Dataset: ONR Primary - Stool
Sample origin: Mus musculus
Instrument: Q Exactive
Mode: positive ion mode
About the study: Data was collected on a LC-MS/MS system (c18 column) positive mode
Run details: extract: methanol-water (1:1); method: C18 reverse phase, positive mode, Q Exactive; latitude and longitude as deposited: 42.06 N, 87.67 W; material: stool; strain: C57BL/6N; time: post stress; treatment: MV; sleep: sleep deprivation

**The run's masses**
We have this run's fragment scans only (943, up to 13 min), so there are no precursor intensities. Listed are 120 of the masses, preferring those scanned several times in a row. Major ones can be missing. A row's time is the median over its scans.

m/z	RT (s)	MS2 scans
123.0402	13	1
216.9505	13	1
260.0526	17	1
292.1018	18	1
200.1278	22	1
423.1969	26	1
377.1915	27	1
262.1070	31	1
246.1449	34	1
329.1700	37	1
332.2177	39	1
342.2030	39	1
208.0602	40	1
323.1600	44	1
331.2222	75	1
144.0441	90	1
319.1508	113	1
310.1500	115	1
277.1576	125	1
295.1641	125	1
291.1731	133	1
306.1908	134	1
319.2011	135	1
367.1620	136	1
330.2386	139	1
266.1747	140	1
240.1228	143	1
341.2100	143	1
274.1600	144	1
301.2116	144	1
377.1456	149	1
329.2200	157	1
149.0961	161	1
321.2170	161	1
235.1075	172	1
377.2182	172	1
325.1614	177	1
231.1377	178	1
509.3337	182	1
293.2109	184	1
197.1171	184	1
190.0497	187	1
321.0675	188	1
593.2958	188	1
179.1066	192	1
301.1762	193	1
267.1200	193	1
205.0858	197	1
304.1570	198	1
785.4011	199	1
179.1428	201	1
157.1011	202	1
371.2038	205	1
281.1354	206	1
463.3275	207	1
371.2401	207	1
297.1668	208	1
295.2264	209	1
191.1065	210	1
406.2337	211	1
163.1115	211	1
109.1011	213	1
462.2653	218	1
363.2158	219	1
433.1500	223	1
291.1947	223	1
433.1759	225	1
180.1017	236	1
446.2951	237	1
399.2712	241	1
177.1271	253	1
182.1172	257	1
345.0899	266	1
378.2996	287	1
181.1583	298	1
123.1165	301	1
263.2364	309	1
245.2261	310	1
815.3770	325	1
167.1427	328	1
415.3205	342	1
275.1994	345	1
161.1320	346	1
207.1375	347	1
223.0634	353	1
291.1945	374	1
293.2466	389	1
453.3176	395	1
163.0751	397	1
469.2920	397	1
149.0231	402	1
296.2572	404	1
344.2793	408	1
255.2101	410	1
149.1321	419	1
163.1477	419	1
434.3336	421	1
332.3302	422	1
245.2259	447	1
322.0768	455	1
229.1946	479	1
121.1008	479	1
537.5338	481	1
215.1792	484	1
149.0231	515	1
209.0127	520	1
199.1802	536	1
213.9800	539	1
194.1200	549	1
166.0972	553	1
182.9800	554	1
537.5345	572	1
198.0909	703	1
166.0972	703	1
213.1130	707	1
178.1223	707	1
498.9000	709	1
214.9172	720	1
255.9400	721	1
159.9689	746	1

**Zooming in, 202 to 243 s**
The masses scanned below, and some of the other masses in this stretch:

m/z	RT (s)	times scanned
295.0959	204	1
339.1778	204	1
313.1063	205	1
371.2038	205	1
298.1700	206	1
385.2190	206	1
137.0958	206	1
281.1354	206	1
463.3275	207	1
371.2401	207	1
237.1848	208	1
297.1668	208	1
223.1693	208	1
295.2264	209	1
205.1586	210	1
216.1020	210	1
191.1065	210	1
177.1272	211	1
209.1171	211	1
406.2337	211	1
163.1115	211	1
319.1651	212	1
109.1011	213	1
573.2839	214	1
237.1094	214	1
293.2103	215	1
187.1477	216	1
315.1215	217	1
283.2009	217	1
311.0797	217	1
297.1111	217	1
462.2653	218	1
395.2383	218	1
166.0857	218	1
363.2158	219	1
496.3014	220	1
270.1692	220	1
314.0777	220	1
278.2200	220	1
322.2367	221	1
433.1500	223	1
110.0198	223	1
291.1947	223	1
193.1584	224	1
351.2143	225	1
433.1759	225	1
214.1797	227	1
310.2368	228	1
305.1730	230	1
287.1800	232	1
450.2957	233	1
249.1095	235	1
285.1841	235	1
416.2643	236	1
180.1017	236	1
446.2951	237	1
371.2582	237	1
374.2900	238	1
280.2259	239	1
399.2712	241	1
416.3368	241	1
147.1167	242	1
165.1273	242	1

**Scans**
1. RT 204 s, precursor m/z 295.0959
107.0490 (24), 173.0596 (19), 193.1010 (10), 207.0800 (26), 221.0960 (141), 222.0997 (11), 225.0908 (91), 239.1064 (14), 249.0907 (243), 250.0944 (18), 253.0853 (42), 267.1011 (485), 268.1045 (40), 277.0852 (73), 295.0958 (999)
The ion is C18H15O4+.
Annotated peaks: 295.0958: precursor | 277.0852: C18H13O3+ (H2O lost) | 267.1011: C17H15O3+ (CO lost) | 253.0853: C16H13O3+ (C2H2O lost) | 249.0907: C17H13O2+ (CH2O2 lost) | 225.0908: C15H13O2+ (C3H2O2 lost) | 221.0960: C16H13O+ (C2H2O3 lost) | 207.0800: C15H11O+ (C3H4O3 lost) | 107.0490: C7H7O+

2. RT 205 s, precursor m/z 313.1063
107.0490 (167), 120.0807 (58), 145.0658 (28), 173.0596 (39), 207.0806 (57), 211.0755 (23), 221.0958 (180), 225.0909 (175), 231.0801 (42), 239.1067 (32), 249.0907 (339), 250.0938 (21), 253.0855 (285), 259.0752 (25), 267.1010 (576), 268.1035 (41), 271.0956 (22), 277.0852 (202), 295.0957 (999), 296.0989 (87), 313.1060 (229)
The ion is C18H17O5+.
Annotated peaks: 313.1060: precursor | 295.0957: C18H15O4+ (H2O lost) | 277.0852: C18H13O3+ (2 H2O lost) | 267.1010: C17H15O3+ (CH2O2 lost) | 253.0855: C16H13O3+ (C2H4O2 lost) | 249.0907: C17H13O2+ (CH2O2 + H2O lost) | 231.0801: C17H11O+ | 225.0909: C15H13O2+ (C3H4O3 lost) | 221.0958: C16H13O+ (C2H4O4 lost) | 207.0806: C15H11O+ | 107.0490: C7H7O+

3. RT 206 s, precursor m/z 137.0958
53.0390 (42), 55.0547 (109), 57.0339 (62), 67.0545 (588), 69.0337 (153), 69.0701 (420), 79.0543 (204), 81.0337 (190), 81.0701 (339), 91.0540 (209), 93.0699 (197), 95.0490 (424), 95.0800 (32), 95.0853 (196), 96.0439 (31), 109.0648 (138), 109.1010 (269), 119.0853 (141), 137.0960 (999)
The ion is C9H13O+.
Annotated peaks: 137.0960: precursor | 119.0853: C9H11+ (H2O lost) | 109.1010: C8H13+ (CO lost) | 109.0648: C7H9O+ (C2H4 lost) | 95.0853: C7H11+ (C2H2O lost) | 95.0490: C6H7O+ (C3H6 lost) | 93.0699: C7H9+ (C2H4O lost) | 91.0540: C7H7+ (C2H6O lost) | 81.0701: C6H9+ (C3H4O lost) | 81.0337: C5H5O+ (C4H8 lost) | 79.0543: C6H7+ (C3H6O lost) | 69.0701: C5H9+ (C4H4O lost) | 69.0337: C4H5O+ (C5H8 lost) | 67.0545: C5H7+ (C4H6O lost) | 57.0339: C3H5O+ (C6H8 lost) | 55.0547: C4H7+ (C5H6O lost) | 53.0390: C4H5+ (C5H8O lost)

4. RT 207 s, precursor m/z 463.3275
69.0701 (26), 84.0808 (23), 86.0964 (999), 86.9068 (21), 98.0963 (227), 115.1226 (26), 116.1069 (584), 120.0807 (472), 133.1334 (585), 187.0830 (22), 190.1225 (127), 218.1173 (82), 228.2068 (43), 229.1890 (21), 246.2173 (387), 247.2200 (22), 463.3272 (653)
The ion is C25H43N4O4+. Class: Carboxylic acids and derivatives.
Annotated peaks: 463.3272: precursor | 246.2173: C12H28N3O2+ | 228.2068: C12H26N3O+ | 218.1173: C13H16NO2+ | 190.1225: C12H16NO+ | 133.1334: C6H17N2O+ | 120.0807: C8H10N+ | 116.1069: C6H14NO+ | 98.0963: C6H12N+ | 86.0964: C5H12N+

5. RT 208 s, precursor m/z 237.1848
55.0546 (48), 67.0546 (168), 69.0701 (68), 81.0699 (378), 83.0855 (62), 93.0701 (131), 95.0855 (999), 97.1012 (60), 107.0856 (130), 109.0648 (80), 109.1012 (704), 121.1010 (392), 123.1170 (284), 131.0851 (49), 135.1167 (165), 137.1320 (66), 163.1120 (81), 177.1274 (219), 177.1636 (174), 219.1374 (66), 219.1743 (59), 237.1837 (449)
Likely formula C15H24O2 ([M+H]+, ion C15H25O2+).
Annotated peaks: 237.1837: precursor | 219.1743: C15H23O+ (H2O lost) | 177.1636: C13H21+ (C2H4O2 lost) | 177.1274: C12H17O+ (C3H8O lost) | 163.1120: C11H15O+ (C4H10O lost) | 137.1320: C10H17+ | 135.1167: C10H15+ | 123.1170: C9H15+ | 121.1010: C9H13+ | 109.1012: C8H13+ | 109.0648: C7H9O+ | 107.0856: C8H11+ | 97.1012: C7H13+ | 95.0855: C7H11+ | 93.0701: C7H9+ | 83.0855: C6H11+ | 81.0699: C6H9+ | 69.0701: C5H9+ | 67.0546: C5H7+ | 55.0546: C4H7+

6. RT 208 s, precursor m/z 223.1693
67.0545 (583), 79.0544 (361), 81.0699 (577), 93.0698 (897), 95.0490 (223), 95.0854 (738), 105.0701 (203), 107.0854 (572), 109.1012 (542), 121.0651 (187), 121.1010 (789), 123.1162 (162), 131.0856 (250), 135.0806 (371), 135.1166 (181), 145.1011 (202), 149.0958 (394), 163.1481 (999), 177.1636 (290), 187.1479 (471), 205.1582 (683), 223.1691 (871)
The ion is C14H23O2+.
Annotated peaks: 223.1691: precursor | 205.1582: C14H21O+ (H2O lost) | 187.1479: C14H19+ (2 H2O lost) | 177.1636: C13H21+ (CH2O2 lost) | 163.1481: C12H19+ (C2H4O2 lost) | 149.0958: C10H13O+ (C4H10O lost) | 145.1011: C11H13+ | 135.1166: C10H15+ (C4H8O2 lost) | 135.0806: C9H11O+ (C5H12O lost) | 123.1162: C9H15+ | 121.1010: C9H13+ | 121.0651: C8H9O+ | 109.1012: C8H13+ | 107.0854: C8H11+ | 105.0701: C8H9+ | 95.0854: C7H11+ | 95.0490: C6H7O+ | 93.0698: C7H9+ | 81.0699: C6H9+ | 79.0544: C6H7+ | 67.0545: C5H7+

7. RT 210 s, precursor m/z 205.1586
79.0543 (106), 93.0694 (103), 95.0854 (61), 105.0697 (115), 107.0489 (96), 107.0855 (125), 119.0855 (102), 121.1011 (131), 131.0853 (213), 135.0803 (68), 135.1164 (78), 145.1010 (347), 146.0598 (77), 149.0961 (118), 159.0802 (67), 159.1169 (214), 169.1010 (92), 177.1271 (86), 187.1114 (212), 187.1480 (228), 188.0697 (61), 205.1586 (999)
The ion is C14H21O+.
Annotated peaks: 205.1586: precursor | 187.1480: C14H19+ (H2O lost) | 177.1271: C12H17O+ (C2H4 lost) | 159.1169: C12H15+ (C2H6O lost) | 149.0961: C10H13O+ (C4H8 lost) | 145.1010: C11H13+ (C3H8O lost) | 135.1164: C10H15+ (C4H6O lost) | 135.0803: C9H11O+ (C5H10 lost) | 131.0853: C10H11+ (C4H10O lost) | 121.1011: C9H13+ (C5H8O lost) | 119.0855: C9H11+ (C5H10O lost) | 107.0855: C8H11+ (C6H10O lost) | 107.0489: C7H7O+ (C7H14 lost) | 105.0697: C8H9+ | 95.0854: C7H11+ | 93.0694: C7H9+ | 79.0543: C6H7+

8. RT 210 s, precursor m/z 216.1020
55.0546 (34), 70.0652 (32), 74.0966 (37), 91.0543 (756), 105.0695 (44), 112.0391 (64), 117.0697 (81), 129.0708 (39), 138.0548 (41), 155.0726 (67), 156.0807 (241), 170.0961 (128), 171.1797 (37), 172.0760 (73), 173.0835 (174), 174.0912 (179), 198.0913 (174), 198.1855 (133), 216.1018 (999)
The ion is C13H14NO2+.
Annotated peaks: 216.1018: precursor | 198.0913: C13H12NO+ (H2O lost) | 174.0912: C11H12NO+ (C2H2O lost) | 173.0835: C11H11NO+• | 172.0760: C11H10NO+ (C2H4O lost) | 170.0961: C12H12N+ (CH2O2 lost) | 156.0807: C11H10N+ (C2H4O2 lost) | 138.0548: C7H8NO2+ (C6H6 lost) | 117.0697: C9H9+ (C4H5NO2 lost) | 112.0391: C5H6NO2+ | 105.0695: C8H9+ | 91.0543: C7H7+ | 70.0652: C4H8N+ | 55.0546: C4H7+

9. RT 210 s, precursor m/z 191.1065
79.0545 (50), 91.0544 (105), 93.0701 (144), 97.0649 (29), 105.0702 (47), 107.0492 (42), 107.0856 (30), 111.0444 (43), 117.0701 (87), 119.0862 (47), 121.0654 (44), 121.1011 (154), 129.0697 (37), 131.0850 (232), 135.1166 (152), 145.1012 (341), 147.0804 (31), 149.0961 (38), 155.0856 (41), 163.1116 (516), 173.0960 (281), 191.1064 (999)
The ion is C12H15O2+.
Annotated peaks: 191.1064: precursor | 173.0960: C12H13O+ (H2O lost) | 163.1116: C11H15O+ (CO lost) | 155.0856: C12H11+ (2 H2O lost) | 149.0961: C10H13O+ (C2H2O lost) | 147.0804: C10H11O+ (C2H4O lost) | 145.1012: C11H13+ (CH2O2 lost) | 135.1166: C10H15+ (C2O2 lost) | 131.0850: C10H11+ (C2H4O2 lost) | 129.0697: C10H9+ (C2H6O2 lost) | 121.1011: C9H13+ (C3H2O2 lost) | 121.0654: C8H9O+ (C4H6O lost) | 119.0862: C9H11+ (C3H4O2 lost) | 117.0701: C9H9+ (C3H6O2 lost) | 111.0444: C6H7O2+ (C6H8 lost) | 107.0856: C8H11+ (C4H4O2 lost) | 107.0492: C7H7O+ (C5H8O lost) | 105.0702: C8H9+ (C4H6O2 lost) | 97.0649: C6H9O+ (C6H6O lost) | 93.0701: C7H9+ (C5H6O2 lost) | 91.0544: C7H7+ | 79.0545: C6H7+

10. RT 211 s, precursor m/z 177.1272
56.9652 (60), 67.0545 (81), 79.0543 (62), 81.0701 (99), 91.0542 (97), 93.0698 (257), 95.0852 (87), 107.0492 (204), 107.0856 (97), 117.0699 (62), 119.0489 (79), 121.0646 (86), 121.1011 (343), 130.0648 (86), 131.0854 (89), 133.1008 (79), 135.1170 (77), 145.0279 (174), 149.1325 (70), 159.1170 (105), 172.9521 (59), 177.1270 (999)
The ion is C12H17O+.
Annotated peaks: 177.1270: precursor | 159.1170: C12H15+ (H2O lost) | 149.1325: C11H17+ (CO lost) | 135.1170: C10H15+ (C2H2O lost) | 133.1008: C10H13+ (C2H4O lost) | 131.0854: C10H11+ (C2H6O lost) | 121.1011: C9H13+ (C3H4O lost) | 121.0646: C8H9O+ (C4H8 lost) | 119.0489: C8H7O+ (C4H10 lost) | 117.0699: C9H9+ (C3H8O lost) | 107.0856: C8H11+ (C4H6O lost) | 107.0492: C7H7O+ (C5H10 lost) | 95.0852: C7H11+ (C5H6O lost) | 93.0698: C7H9+ (C5H8O lost) | 91.0542: C7H7+ (C5H10O lost) | 81.0701: C6H9+ (C6H8O lost) | 79.0543: C6H7+ (C6H10O lost) | 67.0545: C5H7+

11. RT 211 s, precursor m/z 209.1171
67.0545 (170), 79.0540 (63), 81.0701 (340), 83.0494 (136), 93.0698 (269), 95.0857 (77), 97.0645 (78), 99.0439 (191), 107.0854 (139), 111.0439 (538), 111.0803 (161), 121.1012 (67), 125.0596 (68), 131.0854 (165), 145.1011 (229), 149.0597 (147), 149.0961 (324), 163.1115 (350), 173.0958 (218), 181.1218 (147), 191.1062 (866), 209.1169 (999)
The ion is C12H17O3+.
Annotated peaks: 209.1169: precursor | 191.1062: C12H15O2+ (H2O lost) | 181.1218: C11H17O2+ (CO lost) | 173.0958: C12H13O+ (2 H2O lost) | 163.1115: C11H15O+ (CH2O2 lost) | 149.0961: C10H13O+ (C2H4O2 lost) | 149.0597: C9H9O2+ (C3H8O lost) | 145.1011: C11H13+ (CH2O2 + H2O lost) | 131.0854: C10H11+ (C2H6O3 lost) | 125.0596: C7H9O2+ (C5H8O lost) | 121.1012: C9H13+ (C3H4O3 lost) | 111.0803: C7H11O+ (C5H6O2 lost) | 111.0439: C6H7O2+ (C6H10O lost) | 107.0854: C8H11+ | 99.0439: C5H7O2+ | 97.0645: C6H9O+ | 95.0857: C7H11+ | 93.0698: C7H9+ | 83.0494: C5H7O+ | 81.0701: C6H9+ | 79.0540: C6H7+ | 67.0545: C5H7+

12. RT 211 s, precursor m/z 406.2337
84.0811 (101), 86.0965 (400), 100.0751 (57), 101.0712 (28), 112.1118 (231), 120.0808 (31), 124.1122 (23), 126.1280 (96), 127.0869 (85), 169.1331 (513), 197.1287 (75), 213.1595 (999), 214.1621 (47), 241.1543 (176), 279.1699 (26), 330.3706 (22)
Likely formula C21H31N3O5 ([M+H]+, ion C21H32N3O5+).
Annotated peaks: 241.1543: C12H21N2O3+ | 213.1595: C11H21N2O2+ | 197.1287: C10H17N2O2+ | 169.1331: C9H17N2O+ | 127.0869: C6H11N2O+ | 126.1280: C8H16N+ | 112.1118: C7H14N+ | 100.0751: C5H10NO+ | 86.0965: C5H12N+ | 84.0811: C5H10N+

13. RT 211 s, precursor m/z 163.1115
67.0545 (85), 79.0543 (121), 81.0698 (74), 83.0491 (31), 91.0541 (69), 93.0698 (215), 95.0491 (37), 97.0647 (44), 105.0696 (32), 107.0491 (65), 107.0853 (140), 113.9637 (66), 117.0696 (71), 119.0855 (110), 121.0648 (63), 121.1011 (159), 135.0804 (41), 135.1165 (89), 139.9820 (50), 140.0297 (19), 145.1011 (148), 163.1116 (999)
The ion is C11H15O+.
Annotated peaks: 163.1116: precursor | 145.1011: C11H13+ (H2O lost) | 135.1165: C10H15+ (CO lost) | 135.0804: C9H11O+ (C2H4 lost) | 121.1011: C9H13+ (C2H2O lost) | 121.0648: C8H9O+ (C3H6 lost) | 119.0855: C9H11+ (C2H4O lost) | 117.0696: C9H9+ (C2H6O lost) | 107.0853: C8H11+ (C3H4O lost) | 107.0491: C7H7O+ (C4H8 lost) | 105.0696: C8H9+ (C3H6O lost) | 97.0647: C6H9O+ (C5H6 lost) | 95.0491: C6H7O+ (C5H8 lost) | 93.0698: C7H9+ (C4H6O lost) | 91.0541: C7H7+ (C4H8O lost) | 83.0491: C5H7O+ (C6H8 lost) | 81.0698: C6H9+ (C5H6O lost) | 79.0543: C6H7+ (C5H8O lost) | 67.0545: C5H7+ (C6H8O lost)

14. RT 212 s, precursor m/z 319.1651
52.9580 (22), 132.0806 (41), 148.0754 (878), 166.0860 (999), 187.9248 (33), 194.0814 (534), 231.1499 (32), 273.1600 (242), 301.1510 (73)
Likely formula C17H22N2O4 ([M+H]+, ion C17H23N2O4+).
Annotated peaks: 273.1600: C16H21N2O2+ (CH2O2 lost) | 194.0814: C10H12NO3+ | 166.0860: C9H12NO2+ | 148.0754: C9H10NO+ | 132.0806: C9H10N+

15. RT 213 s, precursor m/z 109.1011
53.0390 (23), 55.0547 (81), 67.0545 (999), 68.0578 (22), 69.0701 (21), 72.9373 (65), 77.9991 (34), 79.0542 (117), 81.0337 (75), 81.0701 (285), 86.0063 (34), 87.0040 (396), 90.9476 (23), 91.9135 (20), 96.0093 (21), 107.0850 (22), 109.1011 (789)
The ion is C8H13+.
Annotated peaks: 109.1011: precursor | 81.0701: C6H9+ (C2H4 lost) | 79.0542: C6H7+ (C2H6 lost) | 67.0545: C5H7+ (C3H6 lost) | 55.0547: C4H7+ (C4H6 lost)

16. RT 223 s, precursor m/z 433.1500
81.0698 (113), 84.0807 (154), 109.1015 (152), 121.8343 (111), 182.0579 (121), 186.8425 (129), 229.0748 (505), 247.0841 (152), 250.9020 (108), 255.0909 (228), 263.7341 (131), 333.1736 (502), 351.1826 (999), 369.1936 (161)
Fragments with one fitting formula: 109.1015 C8H13+, 84.0807 C5H10N+, 81.0698 C6H9+. Commonly read as 84.0807 (lysine or pipecolate immonium), though other structures fit.

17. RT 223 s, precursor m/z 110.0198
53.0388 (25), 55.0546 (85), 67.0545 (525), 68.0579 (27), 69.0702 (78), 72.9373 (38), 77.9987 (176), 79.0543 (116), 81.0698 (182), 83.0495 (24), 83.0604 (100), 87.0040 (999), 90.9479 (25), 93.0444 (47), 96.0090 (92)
No confident match or formula.

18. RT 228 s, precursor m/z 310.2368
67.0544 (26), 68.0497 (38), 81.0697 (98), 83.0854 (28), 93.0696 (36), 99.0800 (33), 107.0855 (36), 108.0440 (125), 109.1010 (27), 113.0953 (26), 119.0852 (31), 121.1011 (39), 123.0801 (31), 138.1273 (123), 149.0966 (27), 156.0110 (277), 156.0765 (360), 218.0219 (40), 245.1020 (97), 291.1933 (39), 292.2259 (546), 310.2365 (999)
Tentative composition C18H32NO3+. This ion alone may not settle the call.
Annotated peaks: 310.2365: precursor | 292.2259: C18H30NO2+ (H2O lost) | 149.0966: C10H13O+ | 138.1273: C9H16N+ | 123.0801: C8H11O+ | 121.1011: C9H13+ | 119.0852: C9H11+ | 113.0953: C7H13O+ | 109.1010: C8H13+ | 108.0440: C6H6NO+ | 107.0855: C8H11+ | 99.0800: C6H11O+ | 93.0696: C7H9+ | 83.0854: C6H11+ | 81.0697: C6H9+ | 68.0497: C4H6N+ | 67.0544: C5H7+

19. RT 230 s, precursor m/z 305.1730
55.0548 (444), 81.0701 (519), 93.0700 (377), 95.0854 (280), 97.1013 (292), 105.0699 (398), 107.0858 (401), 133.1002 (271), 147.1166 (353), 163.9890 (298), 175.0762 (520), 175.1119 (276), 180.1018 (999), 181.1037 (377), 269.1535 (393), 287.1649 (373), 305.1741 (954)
The ion is C18H25O4+. This scan alone may not settle the call.
Annotated peaks: 305.1741: precursor | 287.1649: C18H23O3+ (H2O lost) | 269.1535: C18H21O2+ (2 H2O lost) | 175.1119: C12H15O+ | 147.1166: C11H15+ | 133.1002: C10H13+ | 107.0858: C8H11+ | 105.0699: C8H9+ | 97.1013: C7H13+ | 95.0854: C7H11+ | 93.0700: C7H9+ | 81.0701: C6H9+ | 55.0548: C4H7+

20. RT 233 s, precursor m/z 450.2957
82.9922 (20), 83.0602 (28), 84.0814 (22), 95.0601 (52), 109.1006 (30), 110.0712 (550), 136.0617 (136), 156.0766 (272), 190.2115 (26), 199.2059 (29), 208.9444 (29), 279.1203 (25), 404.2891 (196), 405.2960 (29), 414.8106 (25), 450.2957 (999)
Likely formula C24H39N3O5 ([M+H]+, ion C24H40N3O5+). Class: Carboxylic acids and derivatives. This scan alone may not settle the call.
Annotated peaks: 450.2957: precursor | 404.2891: C23H38N3O3+ (CH2O2 lost) | 199.2059: C13H27O+ | 156.0766: C6H10N3O2+ | 110.0712: C5H8N3+ | 109.1006: C8H13+ | 95.0601: C5H7N2+ | 84.0814: C5H10N+ | 83.0602: C4H7N2+

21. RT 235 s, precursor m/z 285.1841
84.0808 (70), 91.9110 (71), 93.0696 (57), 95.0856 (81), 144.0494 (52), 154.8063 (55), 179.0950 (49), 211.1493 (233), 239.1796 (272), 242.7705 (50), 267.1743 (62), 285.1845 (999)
Losses from the precursor: H2O to 267.1743, CH2O2 to 239.1796. Fragments with one fitting formula: 95.0856 C7H11+, 93.0696 C7H9+, 84.0808 C5H10N+. Commonly read as 84.0808 (lysine or pipecolate immonium), though other structures fit.

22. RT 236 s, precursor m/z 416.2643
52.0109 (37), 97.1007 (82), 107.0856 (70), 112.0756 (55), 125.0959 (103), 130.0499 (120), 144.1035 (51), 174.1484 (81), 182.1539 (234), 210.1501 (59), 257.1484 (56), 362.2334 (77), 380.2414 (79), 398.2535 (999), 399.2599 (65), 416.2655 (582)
Tentative composition C21H38NO7+.
Annotated peaks: 416.2655: precursor | 398.2535: C21H36NO6+ (H2O lost) | 380.2414: C21H34NO5+ (2 H2O lost) | 362.2334: C21H32NO4+ (3 H2O lost) | 182.1539: C11H20NO+ | 174.1484: C9H20NO2+ | 130.0499: C5H8NO3+ | 125.0959: C8H13O+ | 112.0756: C6H10NO+ | 107.0856: C8H11+ | 97.1007: C7H13+

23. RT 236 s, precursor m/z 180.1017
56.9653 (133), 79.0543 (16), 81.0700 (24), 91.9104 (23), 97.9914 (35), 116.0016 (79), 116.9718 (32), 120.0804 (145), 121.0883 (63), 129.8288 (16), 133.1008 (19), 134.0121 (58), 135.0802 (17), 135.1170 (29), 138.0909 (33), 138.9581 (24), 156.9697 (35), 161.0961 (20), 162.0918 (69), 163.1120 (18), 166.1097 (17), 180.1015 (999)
The ion is C10H14NO2+.

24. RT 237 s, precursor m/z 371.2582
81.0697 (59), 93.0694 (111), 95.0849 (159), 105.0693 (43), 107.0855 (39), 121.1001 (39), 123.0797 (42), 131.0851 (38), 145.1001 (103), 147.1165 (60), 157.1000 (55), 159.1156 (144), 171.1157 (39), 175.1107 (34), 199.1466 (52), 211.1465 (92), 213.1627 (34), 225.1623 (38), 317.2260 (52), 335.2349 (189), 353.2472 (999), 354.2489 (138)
Likely formula C24H38O5 ([M+H-2H2O]+, ion C24H35O3+). Class: Steroids and steroid derivatives.
Possible structures for C24H38O5 [M+H-2H2O]+ (probability): 0.12 CC(CCC(=O)O)C1CCC2C3C(=CC(O)C12C)C1(C)CCC(O)CC1CC3O | 0.10 CC(CCC(=O)O)C1CCC2C3C(=O)C(O)C4CC(O)CCC4(C)C3CCC12C | 0.03 CC(CCC(=O)O)C1CCC2C3C(O)C=C4CC(O)CCC4(C)C3C(O)CC12C | 0.75 not listed
Annotated peaks: 353.2472: C24H33O2+ (H2O lost) | 317.2260: C24H29+ (3 H2O lost) | 147.1165: C11H15+ | 145.1001: C11H13+ | 123.0797: C8H11O+ | 105.0693: C8H9+ | 95.0849: C7H11+ | 93.0694: C7H9+ | 81.0697: C6H9+

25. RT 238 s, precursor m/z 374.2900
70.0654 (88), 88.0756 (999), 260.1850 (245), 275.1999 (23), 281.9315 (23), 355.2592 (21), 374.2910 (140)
Likely formula C20H39NO5 ([M+H]+, ion C20H40NO5+). This scan alone may not settle the call.
Annotated peaks: 374.2910: precursor | 260.1850: C13H26NO4+ | 88.0756: C4H10NO+ | 70.0654: C4H8N+

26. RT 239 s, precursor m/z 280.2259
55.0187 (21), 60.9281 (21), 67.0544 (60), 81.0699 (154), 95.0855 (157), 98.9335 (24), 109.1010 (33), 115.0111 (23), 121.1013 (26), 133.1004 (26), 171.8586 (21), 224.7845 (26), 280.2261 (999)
The ion is C17H30NO2+. This scan alone may not settle the call.
Annotated peaks: 280.2261: precursor | 133.1004: C10H13+ | 121.1013: C9H13+ | 109.1010: C8H13+ | 95.0855: C7H11+ | 81.0699: C6H9+ | 67.0544: C5H7+ | 55.0187: C3H3O+

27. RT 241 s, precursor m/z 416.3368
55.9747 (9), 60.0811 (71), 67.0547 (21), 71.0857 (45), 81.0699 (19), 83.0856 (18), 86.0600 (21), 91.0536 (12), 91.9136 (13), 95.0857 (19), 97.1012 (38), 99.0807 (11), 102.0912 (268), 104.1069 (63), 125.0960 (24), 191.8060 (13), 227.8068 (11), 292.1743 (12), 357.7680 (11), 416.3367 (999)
Tentative composition C23H46NO5+.
Annotated peaks: 416.3367: precursor | 125.0960: C8H13O+ | 104.1069: C5H14NO+ | 102.0912: C5H12NO+ | 99.0807: C6H11O+ | 97.1012: C7H13+ | 95.0857: C7H11+ | 91.0536: C7H7+ | 86.0600: C4H8NO+ | 83.0856: C6H11+ | 81.0699: C6H9+ | 71.0857: C5H11+ | 67.0547: C5H7+ | 60.0811: C3H10N+

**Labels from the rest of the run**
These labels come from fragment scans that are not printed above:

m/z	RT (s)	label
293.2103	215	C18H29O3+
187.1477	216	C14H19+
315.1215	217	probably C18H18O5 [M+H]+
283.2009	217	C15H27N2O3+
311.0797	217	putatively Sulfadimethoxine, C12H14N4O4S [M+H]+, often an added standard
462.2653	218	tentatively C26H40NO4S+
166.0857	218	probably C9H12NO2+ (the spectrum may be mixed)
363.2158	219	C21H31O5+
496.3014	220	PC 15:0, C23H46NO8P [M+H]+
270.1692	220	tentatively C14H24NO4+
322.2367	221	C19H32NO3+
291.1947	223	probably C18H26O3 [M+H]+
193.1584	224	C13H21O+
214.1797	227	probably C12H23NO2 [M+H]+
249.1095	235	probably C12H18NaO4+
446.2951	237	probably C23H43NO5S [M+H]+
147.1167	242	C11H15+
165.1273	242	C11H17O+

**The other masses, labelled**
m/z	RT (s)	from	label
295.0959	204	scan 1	C18H15O4+
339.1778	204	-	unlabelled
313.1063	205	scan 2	C18H17O5+
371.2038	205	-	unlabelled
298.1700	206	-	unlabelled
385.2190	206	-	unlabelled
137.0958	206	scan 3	C9H13O+
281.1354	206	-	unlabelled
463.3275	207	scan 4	C25H43N4O4+
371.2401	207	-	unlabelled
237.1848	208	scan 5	probably C15H24O2 [M+H]+
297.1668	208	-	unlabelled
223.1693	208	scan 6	C14H23O2+
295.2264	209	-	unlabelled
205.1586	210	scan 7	C14H21O+
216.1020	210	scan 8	C13H14NO2+
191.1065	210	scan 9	C12H15O2+
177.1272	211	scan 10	C12H17O+
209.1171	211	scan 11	C12H17O3+
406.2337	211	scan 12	probably C21H31N3O5 [M+H]+
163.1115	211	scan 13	C11H15O+
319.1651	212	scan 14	probably C17H22N2O4 [M+H]+
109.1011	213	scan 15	C8H13+
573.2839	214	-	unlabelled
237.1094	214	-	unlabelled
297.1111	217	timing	probably [M+H-H2O]+ of the molecule that gives 315.1215 (C18H18O5)
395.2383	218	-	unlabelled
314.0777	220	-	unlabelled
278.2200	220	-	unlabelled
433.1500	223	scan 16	unlabelled
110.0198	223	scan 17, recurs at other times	unlabelled (perhaps background, or a peak's tail)
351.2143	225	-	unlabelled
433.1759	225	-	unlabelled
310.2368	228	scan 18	tentatively C18H32NO3+
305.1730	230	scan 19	probably C18H25O4+
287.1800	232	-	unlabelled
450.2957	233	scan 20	probably C24H39N3O5 [M+H]+
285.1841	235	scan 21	unlabelled
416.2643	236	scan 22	tentatively C21H38NO7+
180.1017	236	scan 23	probably C10H14NO2+
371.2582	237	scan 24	probably C24H38O5 [M+H-2H2O]+
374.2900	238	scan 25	probably C20H39NO5 [M+H]+
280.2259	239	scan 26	probably C17H30NO2+
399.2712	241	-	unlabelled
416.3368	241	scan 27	tentatively C23H46NO5+

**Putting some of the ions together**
- At 217 s, 2 masses probably come from one molecule, C18H18O5: 315.1215 [M+H]+ and 297.1111 [M+H-H2O]+.